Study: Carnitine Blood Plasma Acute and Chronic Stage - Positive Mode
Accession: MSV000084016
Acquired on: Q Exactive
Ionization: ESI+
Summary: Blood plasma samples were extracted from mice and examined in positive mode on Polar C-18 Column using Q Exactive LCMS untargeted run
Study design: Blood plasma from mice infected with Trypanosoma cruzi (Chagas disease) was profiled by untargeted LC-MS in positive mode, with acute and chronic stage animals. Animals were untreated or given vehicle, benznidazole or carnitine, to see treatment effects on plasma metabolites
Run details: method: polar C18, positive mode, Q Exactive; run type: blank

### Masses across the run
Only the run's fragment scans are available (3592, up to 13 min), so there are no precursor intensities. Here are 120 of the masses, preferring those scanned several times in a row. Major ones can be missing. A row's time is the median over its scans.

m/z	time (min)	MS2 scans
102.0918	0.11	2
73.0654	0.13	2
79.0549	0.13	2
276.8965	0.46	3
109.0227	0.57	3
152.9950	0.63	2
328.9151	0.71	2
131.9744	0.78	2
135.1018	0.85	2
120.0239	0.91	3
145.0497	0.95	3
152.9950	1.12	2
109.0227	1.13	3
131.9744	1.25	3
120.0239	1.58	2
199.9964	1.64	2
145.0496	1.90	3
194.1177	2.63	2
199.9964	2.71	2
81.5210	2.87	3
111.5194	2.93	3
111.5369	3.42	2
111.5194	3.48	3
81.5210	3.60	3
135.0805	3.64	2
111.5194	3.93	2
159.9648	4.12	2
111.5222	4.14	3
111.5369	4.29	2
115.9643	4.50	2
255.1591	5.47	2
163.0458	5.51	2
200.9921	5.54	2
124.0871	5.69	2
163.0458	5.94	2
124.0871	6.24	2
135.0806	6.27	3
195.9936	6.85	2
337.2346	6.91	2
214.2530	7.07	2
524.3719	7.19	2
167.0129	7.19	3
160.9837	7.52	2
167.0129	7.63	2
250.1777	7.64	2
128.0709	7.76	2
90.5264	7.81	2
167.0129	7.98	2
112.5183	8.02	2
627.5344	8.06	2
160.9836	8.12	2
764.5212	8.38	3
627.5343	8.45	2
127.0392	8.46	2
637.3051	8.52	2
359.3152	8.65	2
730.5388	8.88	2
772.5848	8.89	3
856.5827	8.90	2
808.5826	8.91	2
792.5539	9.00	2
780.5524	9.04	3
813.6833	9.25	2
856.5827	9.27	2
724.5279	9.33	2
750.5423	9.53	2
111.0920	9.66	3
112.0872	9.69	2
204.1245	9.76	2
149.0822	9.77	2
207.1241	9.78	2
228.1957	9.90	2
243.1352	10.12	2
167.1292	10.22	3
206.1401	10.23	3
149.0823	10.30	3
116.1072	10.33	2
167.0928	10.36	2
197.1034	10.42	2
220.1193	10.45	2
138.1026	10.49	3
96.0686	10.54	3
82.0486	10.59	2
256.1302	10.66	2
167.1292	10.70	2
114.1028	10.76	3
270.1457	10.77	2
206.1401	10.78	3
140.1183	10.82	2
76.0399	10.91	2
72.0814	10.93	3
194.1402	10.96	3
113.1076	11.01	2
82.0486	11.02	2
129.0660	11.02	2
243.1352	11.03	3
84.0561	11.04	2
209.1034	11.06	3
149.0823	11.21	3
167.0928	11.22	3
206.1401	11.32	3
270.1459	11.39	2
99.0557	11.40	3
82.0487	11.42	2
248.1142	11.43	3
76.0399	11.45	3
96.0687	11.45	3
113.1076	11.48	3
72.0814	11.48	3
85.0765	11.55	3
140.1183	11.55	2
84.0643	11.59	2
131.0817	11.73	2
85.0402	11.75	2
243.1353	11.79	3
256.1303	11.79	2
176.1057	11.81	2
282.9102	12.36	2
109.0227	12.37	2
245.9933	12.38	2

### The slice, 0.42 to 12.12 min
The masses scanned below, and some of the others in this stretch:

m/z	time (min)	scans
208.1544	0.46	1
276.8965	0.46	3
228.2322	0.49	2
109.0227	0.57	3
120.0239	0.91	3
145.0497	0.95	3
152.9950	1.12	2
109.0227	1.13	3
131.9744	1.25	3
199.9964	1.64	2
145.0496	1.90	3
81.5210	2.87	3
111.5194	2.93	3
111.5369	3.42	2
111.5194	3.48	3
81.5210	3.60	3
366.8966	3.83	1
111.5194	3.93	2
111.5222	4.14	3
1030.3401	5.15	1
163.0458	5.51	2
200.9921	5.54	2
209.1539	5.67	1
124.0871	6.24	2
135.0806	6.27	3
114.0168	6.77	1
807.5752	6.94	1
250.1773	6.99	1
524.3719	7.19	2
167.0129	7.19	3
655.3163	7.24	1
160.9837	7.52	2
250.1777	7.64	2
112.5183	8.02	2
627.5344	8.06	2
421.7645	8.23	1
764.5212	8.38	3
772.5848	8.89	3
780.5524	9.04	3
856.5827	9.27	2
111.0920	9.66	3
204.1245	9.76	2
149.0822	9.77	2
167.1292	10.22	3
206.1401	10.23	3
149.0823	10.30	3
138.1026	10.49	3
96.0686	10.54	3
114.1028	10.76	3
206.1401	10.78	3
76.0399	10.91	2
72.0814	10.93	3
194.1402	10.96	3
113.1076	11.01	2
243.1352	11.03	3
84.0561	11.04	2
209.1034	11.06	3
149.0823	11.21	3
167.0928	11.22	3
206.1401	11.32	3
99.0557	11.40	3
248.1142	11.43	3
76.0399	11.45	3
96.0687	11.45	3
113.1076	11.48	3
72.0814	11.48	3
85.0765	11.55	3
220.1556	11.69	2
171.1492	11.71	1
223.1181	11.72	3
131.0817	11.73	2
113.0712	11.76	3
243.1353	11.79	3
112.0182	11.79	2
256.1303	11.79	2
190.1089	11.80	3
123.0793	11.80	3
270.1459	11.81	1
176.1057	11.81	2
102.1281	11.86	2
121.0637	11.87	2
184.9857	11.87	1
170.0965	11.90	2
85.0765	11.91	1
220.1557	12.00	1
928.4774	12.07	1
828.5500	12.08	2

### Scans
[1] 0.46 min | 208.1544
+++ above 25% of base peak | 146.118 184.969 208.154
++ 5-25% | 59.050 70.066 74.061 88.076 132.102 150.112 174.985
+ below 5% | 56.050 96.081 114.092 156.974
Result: The ion is C9H22NO4+. Estimated probability 1.00.
Structure candidates for C9H22NO4 [M]+, most likely first:
  0.19 tris(2-hydroxyethyl)-(2-hydroxypropyl)azanium, CC(O)C[N+](CCO)(CCO)CCO
  0.81 not listed
Peak formulas, by exact mass:
  56.050: C3H6N+
  59.050: C3H7O+
  70.066: C4H8N+
  74.061: C3H8NO+
  88.076: C4H10NO+
  96.081: C6H10N+
  114.092: C6H12NO+
  132.102: C6H14NO2+ loss of C3H8O2
  146.118: C7H16NO2+ loss of C2H6O2
  150.112: C6H16NO3+ loss of C3H6O
  208.154: precursor

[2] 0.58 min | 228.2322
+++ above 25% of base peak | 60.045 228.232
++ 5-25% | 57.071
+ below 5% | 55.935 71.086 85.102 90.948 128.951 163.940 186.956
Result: Likely formula C14H29NO ([M+H]+, ion C14H30NO+). Estimated probability 0.94.
Structure candidates for C14H29NO [M+H]+, most likely first:
  0.48 N-dodecylacetamide, CCCCCCCCCCCCNC(C)=O
  0.52 not listed
Peak formulas, by exact mass:
  57.071: C4H9+
  60.045: C2H6NO+
  71.086: C5H11+
  85.102: C6H13+
  228.232: precursor

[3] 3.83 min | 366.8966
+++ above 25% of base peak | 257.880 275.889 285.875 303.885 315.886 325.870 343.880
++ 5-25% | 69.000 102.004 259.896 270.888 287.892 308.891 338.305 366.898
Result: Reads as inorganic or metal-containing ion. Estimated probability 0.80.

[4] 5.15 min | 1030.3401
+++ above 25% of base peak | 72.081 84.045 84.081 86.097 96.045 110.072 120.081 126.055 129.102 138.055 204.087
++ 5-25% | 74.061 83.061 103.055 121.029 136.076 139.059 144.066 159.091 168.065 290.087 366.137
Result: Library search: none. No formula scored well. By mass alone: 159.091 C10H11N2+, 144.066 C6H10NO3+, 120.081 C8H10N+, 110.072 C5H8N3+, 103.055 C8H7+, 96.045 C5H6NO+, 86.097 C5H12N+, 84.081 C5H10N+, 84.045 C4H6NO+, 83.061 C4H7N2+, 74.061 C3H8NO+, 72.081 C4H10N+.

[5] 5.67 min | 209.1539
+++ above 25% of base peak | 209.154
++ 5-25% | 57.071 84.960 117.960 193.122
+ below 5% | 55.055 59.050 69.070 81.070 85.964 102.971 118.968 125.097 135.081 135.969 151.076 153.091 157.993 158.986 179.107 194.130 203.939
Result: Best ion formula, uncertain: C13H21O2+.

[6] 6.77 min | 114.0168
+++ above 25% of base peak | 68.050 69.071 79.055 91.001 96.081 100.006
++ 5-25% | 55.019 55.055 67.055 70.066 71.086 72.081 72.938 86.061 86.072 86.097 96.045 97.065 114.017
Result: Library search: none. No formula scored well.

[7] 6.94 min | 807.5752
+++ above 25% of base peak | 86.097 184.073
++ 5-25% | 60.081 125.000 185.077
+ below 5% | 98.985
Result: Tentatively the lipid PC 38:6 (C46H80NO8P, [M+H]+). The selected precursor is its M+1 isotope peak. Estimated probability 0.61.

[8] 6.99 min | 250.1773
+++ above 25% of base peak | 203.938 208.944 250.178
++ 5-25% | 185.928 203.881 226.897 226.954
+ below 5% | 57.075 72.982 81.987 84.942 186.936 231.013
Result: Reads as inorganic or metal-containing ion. Estimated probability 0.80.

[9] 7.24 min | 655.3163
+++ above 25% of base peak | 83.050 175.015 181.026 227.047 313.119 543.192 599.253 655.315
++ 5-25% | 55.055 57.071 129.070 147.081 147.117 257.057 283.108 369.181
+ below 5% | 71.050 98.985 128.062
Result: Best ion formula, uncertain: C33H53O9P2+. Estimated probability 0.66.
Structure candidates for C33H52O9P2 [M+H]+, most likely first:
  0.13 CC(C)(C)c1ccc(OP(=O)(O)OCC2(CO)COP(=O)(Oc3ccc(C(C)(C)C)cc3C(C)(C)C)OC2)c(C(C)(C)C)c1 (in silico)
  0.87 not listed
Peak formulas, by exact mass:
  55.055: C4H7+
  57.071: C4H9+
  71.050: C4H7O+
  83.050: C5H7O+
  98.985: H4O4P+
  129.070: C10H9+
  147.081: C10H11O+
  147.117: C11H15+
  175.015: C6H8O4P+
  181.026: C5H10O5P+
  227.047: C10H12O4P+
  257.057: C11H14O5P+
  543.192: C25H37O9P2+
  599.253: C29H45O9P2+ loss of C4H8
  655.315: precursor

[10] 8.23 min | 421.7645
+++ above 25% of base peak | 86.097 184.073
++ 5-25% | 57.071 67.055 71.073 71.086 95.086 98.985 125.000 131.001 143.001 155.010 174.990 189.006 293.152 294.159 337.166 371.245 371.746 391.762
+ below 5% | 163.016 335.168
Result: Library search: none. No formula scored well. By mass alone: 95.086 C7H11+, 86.097 C5H12N+, 71.086 C5H11+, 67.055 C5H7+, 57.071 C4H9+.

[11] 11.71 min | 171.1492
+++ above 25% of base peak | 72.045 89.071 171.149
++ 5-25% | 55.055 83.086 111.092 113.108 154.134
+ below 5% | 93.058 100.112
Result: Likely formula C9H18N2O ([M+H]+, ion C9H19N2O+). Estimated probability 0.88.
Structure candidates for C9H18N2O [M+H]+, most likely first:
  0.27 3-Cyclohexyl-1,1-dimethylurea, CN(C)C(=O)NC1CCCCC1
  0.73 not listed
Peak formulas, by exact mass:
  55.055: C4H7+
  72.045: C3H6NO+ loss of C6H13N
  83.086: C6H11+ loss of C3H8N2O
  89.071: C3H9N2O+ loss of C6H10
  100.112: C6H14N+ loss of C3H5NO
  111.092: C6H11N2+ loss of C3H8O
  113.108: C6H13N2+ loss of C3H6O
  171.149: precursor

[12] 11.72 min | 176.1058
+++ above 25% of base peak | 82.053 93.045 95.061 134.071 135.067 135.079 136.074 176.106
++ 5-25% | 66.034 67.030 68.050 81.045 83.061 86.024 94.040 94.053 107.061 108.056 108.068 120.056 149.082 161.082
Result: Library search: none. No formula scored well. By mass alone: 134.071 C7H8N3+, 120.056 C6H6N3+, 107.061 C6H7N2+, 68.050 C4H6N+, 66.034 C4H4N+.

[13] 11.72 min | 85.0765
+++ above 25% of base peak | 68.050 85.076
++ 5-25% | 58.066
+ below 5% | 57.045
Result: Likely formula C4H8N2 ([M+H]+, ion C4H9N2+). Estimated probability 0.71.
Structure candidates for C4H8N2 [M+H]+, most likely first:
  0.11 4-aminobutanenitrile, N#CCCCN
  0.04 2-methylpropane-1,3-diimine, CC(C=N)C=N
  0.85 not listed
Peak formulas, by exact mass:
  57.045: C2H5N2+ loss of C2H4
  58.066: C3H8N+ loss of HCN
  68.050: C4H6N+ loss of NH3
  85.076: precursor

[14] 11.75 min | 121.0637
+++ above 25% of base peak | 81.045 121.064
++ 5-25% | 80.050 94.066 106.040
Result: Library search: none. No formula scored well. By mass alone: 106.040 C5H4N3+, 81.045 C4H5N2+, 80.050 C5H6N+.

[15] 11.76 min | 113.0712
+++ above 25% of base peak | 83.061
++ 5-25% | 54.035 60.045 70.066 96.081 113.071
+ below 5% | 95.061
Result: Likely formula C5H8N2O ([M+H]+, ion C5H9N2O+). Estimated probability 0.76.
Peak formulas, by exact mass:
  54.035: C3H4N+ loss of C2H5NO
  60.045: C2H6NO+ loss of C3H3N
  70.066: C4H8N+ loss of HNCO
  83.061: C4H7N2+ loss of CH2O
  95.061: C5H7N2+ loss of H2O
  113.071: precursor

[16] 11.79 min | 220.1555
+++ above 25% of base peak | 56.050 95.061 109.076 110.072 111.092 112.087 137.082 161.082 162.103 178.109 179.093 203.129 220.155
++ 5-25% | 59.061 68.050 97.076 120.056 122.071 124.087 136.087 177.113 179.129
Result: Best ion formula, uncertain: C11H18N5+. Estimated probability 0.52.
Peak formulas, by exact mass:
  56.050: C3H6N+
  59.061: C2H7N2+
  68.050: C4H6N+
  95.061: C5H7N2+
  97.076: C5H9N2+
  109.076: C6H9N2+
  110.072: C5H8N3+
  111.092: C6H11N2+
  112.087: C5H10N3+
  120.056: C6H6N3+
  122.071: C6H8N3+ loss of C5H10N2
  124.087: C6H10N3+ loss of C5H8N2
  136.087: C7H10N3+ loss of C4H8N2
  137.082: C6H9N4+ loss of C5H9N
  162.103: C9H12N3+ loss of C2H6N2
  178.109: C8H12N5+ loss of C3H6
  179.129: C9H15N4+ loss of C2H3N
  203.129: C11H15N4+ loss of NH3
  220.155: precursor

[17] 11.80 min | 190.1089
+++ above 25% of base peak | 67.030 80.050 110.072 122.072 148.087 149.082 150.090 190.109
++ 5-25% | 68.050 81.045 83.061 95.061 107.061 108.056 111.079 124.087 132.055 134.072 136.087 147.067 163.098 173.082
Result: The ion is C9H12N5+. This scan alone may not settle the call. Estimated probability 0.97.
Peak formulas, by exact mass:
  67.030: C3H3N2+
  68.050: C4H6N+
  80.050: C5H6N+
  81.045: C4H5N2+
  83.061: C4H7N2+
  95.061: C5H7N2+ loss of C4H5N3
  107.061: C6H7N2+ loss of C3H5N3
  108.056: C5H6N3+ loss of C4H6N2
  110.072: C5H8N3+ loss of C4H4N2
  122.072: C6H8N3+ loss of C3H4N2
  124.087: C6H10N3+ loss of C3H2N2
  132.055: C7H6N3+ loss of C2H6N2
  134.072: C7H8N3+ loss of C2H4N2
  136.087: C7H10N3+ loss of C2H2N2
  147.067: C7H7N4+ loss of C2H5N
  148.087: C8H10N3+ loss of CH2N2
  149.082: C7H9N4+ loss of C2H3N
  150.090: C7H10N4+•
  163.098: C8H11N4+ loss of HCN
  173.082: C9H9N4+ loss of NH3
  190.109: precursor

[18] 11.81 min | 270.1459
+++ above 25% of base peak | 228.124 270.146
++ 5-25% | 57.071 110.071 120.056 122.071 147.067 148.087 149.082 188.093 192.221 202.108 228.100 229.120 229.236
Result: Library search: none. No formula scored well. Losses from the precursor: C3H6 to 228.100. By mass alone: 148.087 C8H10N3+, 122.071 C6H8N3+, 120.056 C6H6N3+, 110.071 C5H8N3+, 57.071 C4H9+.

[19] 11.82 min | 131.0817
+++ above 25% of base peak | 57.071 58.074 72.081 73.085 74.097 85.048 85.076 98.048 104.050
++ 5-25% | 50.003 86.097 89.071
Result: Likely formula C5H10N2O2 ([M+H]+, ion C5H11N2O2+). Estimated probability 0.80.
Peak formulas, by exact mass:
  50.003: C3N+
  57.071: C4H9+ loss of CH2N2O2
  72.081: C4H10N+ loss of CHNO2
  85.076: C4H9N2+ loss of CH2O2
  89.071: C3H9N2O+ loss of C2H2O

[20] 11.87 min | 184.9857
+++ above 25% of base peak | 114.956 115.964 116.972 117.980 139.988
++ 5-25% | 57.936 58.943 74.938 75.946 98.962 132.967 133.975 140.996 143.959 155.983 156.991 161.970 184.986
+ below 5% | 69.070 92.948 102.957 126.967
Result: Reads as inorganic or metal-containing ion. Estimated probability 0.80.

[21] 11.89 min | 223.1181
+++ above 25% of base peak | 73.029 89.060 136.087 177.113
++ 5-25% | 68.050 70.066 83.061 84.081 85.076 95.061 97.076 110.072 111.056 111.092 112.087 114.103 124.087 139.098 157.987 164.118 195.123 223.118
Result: [M+H]+ of C9H18O6, probably 2-[2-[2-(2-hydroxyethoxy)ethoxy]ethoxy]ethyl formate, O=COCCOCCOCCOCCO. Estimated probability 0.74.
Structure candidates for C9H18O6 [M+H]+, most likely first:
  0.74 2-[2-[2-(2-hydroxyethoxy)ethoxy]ethoxy]ethyl formate, O=COCCOCCOCCOCCO
  0.26 not listed
Peak formulas, by exact mass:
  73.029: C3H5O2+
  89.060: C4H9O2+
  177.113: C8H17O4+ loss of CH2O2
  195.123: C8H19O5+ loss of CO
  223.118: precursor

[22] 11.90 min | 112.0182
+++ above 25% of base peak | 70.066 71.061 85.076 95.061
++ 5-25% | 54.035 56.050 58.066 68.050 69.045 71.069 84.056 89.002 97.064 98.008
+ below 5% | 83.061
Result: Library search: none. No formula scored well.

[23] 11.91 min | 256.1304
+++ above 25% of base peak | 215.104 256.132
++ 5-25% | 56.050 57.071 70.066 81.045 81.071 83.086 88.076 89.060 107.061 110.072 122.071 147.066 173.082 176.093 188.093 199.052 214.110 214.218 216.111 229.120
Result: Best ion formula, uncertain: C12H14N7+. This scan alone may not settle the call. Estimated probability 0.73.
Peak formulas, by exact mass:
  56.050: C3H6N+
  57.071: C4H9+
  70.066: C4H8N+
  81.045: C4H5N2+
  81.071: C6H9+
  83.086: C6H11+
  107.061: C6H7N2+
  110.072: C5H8N3+
  122.071: C6H8N3+
  147.066: C7H7N4+
  173.082: C9H9N4+ loss of C3H5N3
  176.093: C8H10N5+ loss of C4H4N2
  188.093: C9H10N5+ loss of C3H4N2
  214.110: C11H12N5+ loss of CH2N2
  215.104: C10H11N6+ loss of C2H3N
  229.120: C11H13N6+ loss of HCN
  256.132: precursor

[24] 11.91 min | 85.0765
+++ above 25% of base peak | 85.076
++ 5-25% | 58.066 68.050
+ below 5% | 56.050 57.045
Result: Likely formula C4H8N2 ([M+H]+, ion C4H9N2+). Estimated probability 0.71.
Structure candidates for C4H8N2 [M+H]+, most likely first:
  0.11 4-aminobutanenitrile, N#CCCCN
  0.04 2-methylpropane-1,3-diimine, CC(C=N)C=N
  0.85 not listed
Peak formulas, by exact mass:
  56.050: C3H6N+ loss of CH3N
  57.045: C2H5N2+ loss of C2H4
  58.066: C3H8N+ loss of HCN
  68.050: C4H6N+ loss of NH3
  85.076: precursor

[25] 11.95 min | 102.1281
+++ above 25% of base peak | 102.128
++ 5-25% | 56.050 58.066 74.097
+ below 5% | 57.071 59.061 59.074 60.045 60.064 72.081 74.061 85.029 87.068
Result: [M+H]+ of C6H15N, probably Triethylamine, CCN(CC)CC. Estimated probability 0.75. Class: Organonitrogen compounds.
Structure candidates for C6H15N [M+H]+, most likely first:
  0.75 Triethylamine, CCN(CC)CC
  0.25 not listed
Peak formulas, by exact mass:
  57.071: C4H9+ loss of C2H7N
  58.066: C3H8N+ loss of C3H8
  72.081: C4H10N+ loss of C2H6
  74.097: C4H12N+ loss of C2H4
  102.128: precursor

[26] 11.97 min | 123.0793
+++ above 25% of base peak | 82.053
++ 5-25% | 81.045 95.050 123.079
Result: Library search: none. No formula scored well. By mass alone: 95.050 C6H7O+, 81.045 C4H5N2+.

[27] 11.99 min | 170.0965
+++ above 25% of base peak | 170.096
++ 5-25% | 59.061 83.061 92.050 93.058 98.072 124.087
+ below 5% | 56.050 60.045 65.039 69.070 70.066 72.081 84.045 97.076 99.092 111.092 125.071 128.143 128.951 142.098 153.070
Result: The ion is C12H12N+. This scan alone may not settle the call.

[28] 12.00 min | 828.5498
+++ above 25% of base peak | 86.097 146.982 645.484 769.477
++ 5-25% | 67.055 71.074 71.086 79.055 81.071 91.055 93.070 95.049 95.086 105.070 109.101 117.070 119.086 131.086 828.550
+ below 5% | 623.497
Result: Likely formula C46H80NO8P ([M+Na]+, ion C46H80NNaO8P+). Estimated probability 0.82. Class: Glycerophospholipids.
Peak formulas, by exact mass:
  67.055: C5H7+
  71.086: C5H11+
  79.055: C6H7+
  81.071: C6H9+
  86.097: C5H12N+
  91.055: C7H7+
  93.070: C7H9+
  95.049: C6H7O+
  95.086: C7H11+
  105.070: C8H9+
  109.101: C8H13+
  117.070: C9H9+
  119.086: C9H11+
  131.086: C10H11+
  146.982: C2H5NaO4P+
  769.477: C43H71NaO8P+ loss of C3H9N
  828.550: precursor

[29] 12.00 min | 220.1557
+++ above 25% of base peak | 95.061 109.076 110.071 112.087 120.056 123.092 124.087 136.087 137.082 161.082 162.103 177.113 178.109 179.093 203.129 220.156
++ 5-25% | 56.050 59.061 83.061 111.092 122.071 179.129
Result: Best ion formula, uncertain: C11H18N5+. Estimated probability 0.52.
Peak formulas, by exact mass:
  56.050: C3H6N+
  59.061: C2H7N2+
  83.061: C4H7N2+
  95.061: C5H7N2+
  109.076: C6H9N2+
  110.071: C5H8N3+
  111.092: C6H11N2+
  112.087: C5H10N3+
  120.056: C6H6N3+
  122.071: C6H8N3+ loss of C5H10N2
  123.092: C7H11N2+ loss of C4H7N3
  124.087: C6H10N3+ loss of C5H8N2
  136.087: C7H10N3+ loss of C4H8N2
  137.082: C6H9N4+ loss of C5H9N
  161.082: C8H9N4+ loss of C3H9N
  162.103: C9H12N3+ loss of C2H6N2
  178.109: C8H12N5+ loss of C3H6
  179.129: C9H15N4+ loss of C2H3N
  203.129: C11H15N4+ loss of NH3
  220.156: precursor

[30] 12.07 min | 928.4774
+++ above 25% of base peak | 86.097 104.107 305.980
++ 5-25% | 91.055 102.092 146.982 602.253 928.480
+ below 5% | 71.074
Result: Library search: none. No formula scored well. By mass alone: 104.107 C5H14NO+, 102.092 C5H12NO+, 91.055 C7H7+, 86.097 C5H12N+.

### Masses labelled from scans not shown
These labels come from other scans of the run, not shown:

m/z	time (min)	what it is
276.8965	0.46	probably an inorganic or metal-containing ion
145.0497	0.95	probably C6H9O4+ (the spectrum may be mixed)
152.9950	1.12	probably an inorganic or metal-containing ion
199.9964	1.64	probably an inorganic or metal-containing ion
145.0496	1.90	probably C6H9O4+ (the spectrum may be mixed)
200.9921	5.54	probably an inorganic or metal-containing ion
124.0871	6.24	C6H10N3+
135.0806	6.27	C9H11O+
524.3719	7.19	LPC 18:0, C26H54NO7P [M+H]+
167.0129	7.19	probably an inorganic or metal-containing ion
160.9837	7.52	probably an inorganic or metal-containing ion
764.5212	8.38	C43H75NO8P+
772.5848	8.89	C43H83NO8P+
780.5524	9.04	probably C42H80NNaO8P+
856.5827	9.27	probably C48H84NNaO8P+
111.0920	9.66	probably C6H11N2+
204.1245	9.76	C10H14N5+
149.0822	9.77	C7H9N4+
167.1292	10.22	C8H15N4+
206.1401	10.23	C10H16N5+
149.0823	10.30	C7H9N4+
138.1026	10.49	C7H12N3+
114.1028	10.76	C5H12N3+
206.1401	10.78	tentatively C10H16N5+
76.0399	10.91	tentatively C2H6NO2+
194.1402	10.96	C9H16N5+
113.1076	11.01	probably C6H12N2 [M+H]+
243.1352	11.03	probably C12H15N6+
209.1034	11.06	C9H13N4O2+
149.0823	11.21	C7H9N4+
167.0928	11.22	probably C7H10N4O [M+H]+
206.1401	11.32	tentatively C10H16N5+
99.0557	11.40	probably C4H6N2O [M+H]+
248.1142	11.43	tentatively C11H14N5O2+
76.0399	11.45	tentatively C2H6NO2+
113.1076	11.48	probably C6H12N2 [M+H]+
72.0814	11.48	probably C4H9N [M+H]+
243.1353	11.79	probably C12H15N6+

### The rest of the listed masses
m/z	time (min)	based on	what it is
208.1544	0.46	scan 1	C9H22NO4+
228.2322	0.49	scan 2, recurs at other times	probably C14H29NO [M+H]+ (perhaps background, or a peak's tail)
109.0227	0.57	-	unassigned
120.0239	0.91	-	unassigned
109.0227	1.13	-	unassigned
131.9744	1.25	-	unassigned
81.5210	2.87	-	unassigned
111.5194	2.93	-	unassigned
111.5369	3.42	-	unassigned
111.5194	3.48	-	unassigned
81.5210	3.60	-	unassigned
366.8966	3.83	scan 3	probably an inorganic or metal-containing ion
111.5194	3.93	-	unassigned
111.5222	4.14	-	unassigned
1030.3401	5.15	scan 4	unassigned
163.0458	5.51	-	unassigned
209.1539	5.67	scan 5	tentatively C13H21O2+
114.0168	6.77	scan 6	unassigned
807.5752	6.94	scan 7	perhaps an isotope peak of C46H81NO8P+
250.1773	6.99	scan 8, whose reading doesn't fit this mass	unassigned
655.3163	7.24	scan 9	tentatively C33H53O9P2+
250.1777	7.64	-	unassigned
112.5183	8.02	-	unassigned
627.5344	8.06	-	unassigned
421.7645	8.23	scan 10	unassigned
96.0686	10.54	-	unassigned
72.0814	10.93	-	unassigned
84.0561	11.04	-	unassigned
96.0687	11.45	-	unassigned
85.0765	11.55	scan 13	probably C4H8N2 [M+H]+
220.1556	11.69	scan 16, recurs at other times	tentatively C11H18N5+ (perhaps background, or a peak's tail)
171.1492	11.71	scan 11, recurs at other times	probably C9H18N2O [M+H]+ (perhaps background, or a peak's tail)
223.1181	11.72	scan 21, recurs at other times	likely 2-[2-[2-(2-hydroxyethoxy)ethoxy]ethoxy]ethyl formate, C9H18O6 [M+H]+, usually a lab contaminant (perhaps background, or a peak's tail)
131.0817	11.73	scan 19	probably C5H10N2O2 [M+H]+
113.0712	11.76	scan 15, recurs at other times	probably C5H8N2O [M+H]+ (perhaps background, or a peak's tail)
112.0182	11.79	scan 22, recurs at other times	unassigned (perhaps background, or a peak's tail)
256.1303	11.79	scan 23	tentatively C12H14N7+
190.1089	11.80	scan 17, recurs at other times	probably C9H12N5+ (perhaps background, or a peak's tail)
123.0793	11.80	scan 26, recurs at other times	unassigned (perhaps background, or a peak's tail)
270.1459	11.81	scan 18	unassigned
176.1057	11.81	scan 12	unassigned
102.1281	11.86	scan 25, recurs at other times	likely Triethylamine, C6H15N [M+H]+, usually a lab contaminant (perhaps background, or a peak's tail)
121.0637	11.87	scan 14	unassigned
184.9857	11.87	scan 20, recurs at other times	probably an inorganic or metal-containing ion (perhaps background, or a peak's tail)
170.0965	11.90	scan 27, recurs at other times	probably C12H12N+ (perhaps background, or a peak's tail)
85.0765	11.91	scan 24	probably C4H8N2 [M+H]+
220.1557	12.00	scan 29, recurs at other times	tentatively C11H18N5+ (perhaps background, or a peak's tail)
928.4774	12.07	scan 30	unassigned
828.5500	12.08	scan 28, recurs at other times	probably C46H80NO8P [M+Na]+ (perhaps background, or a peak's tail)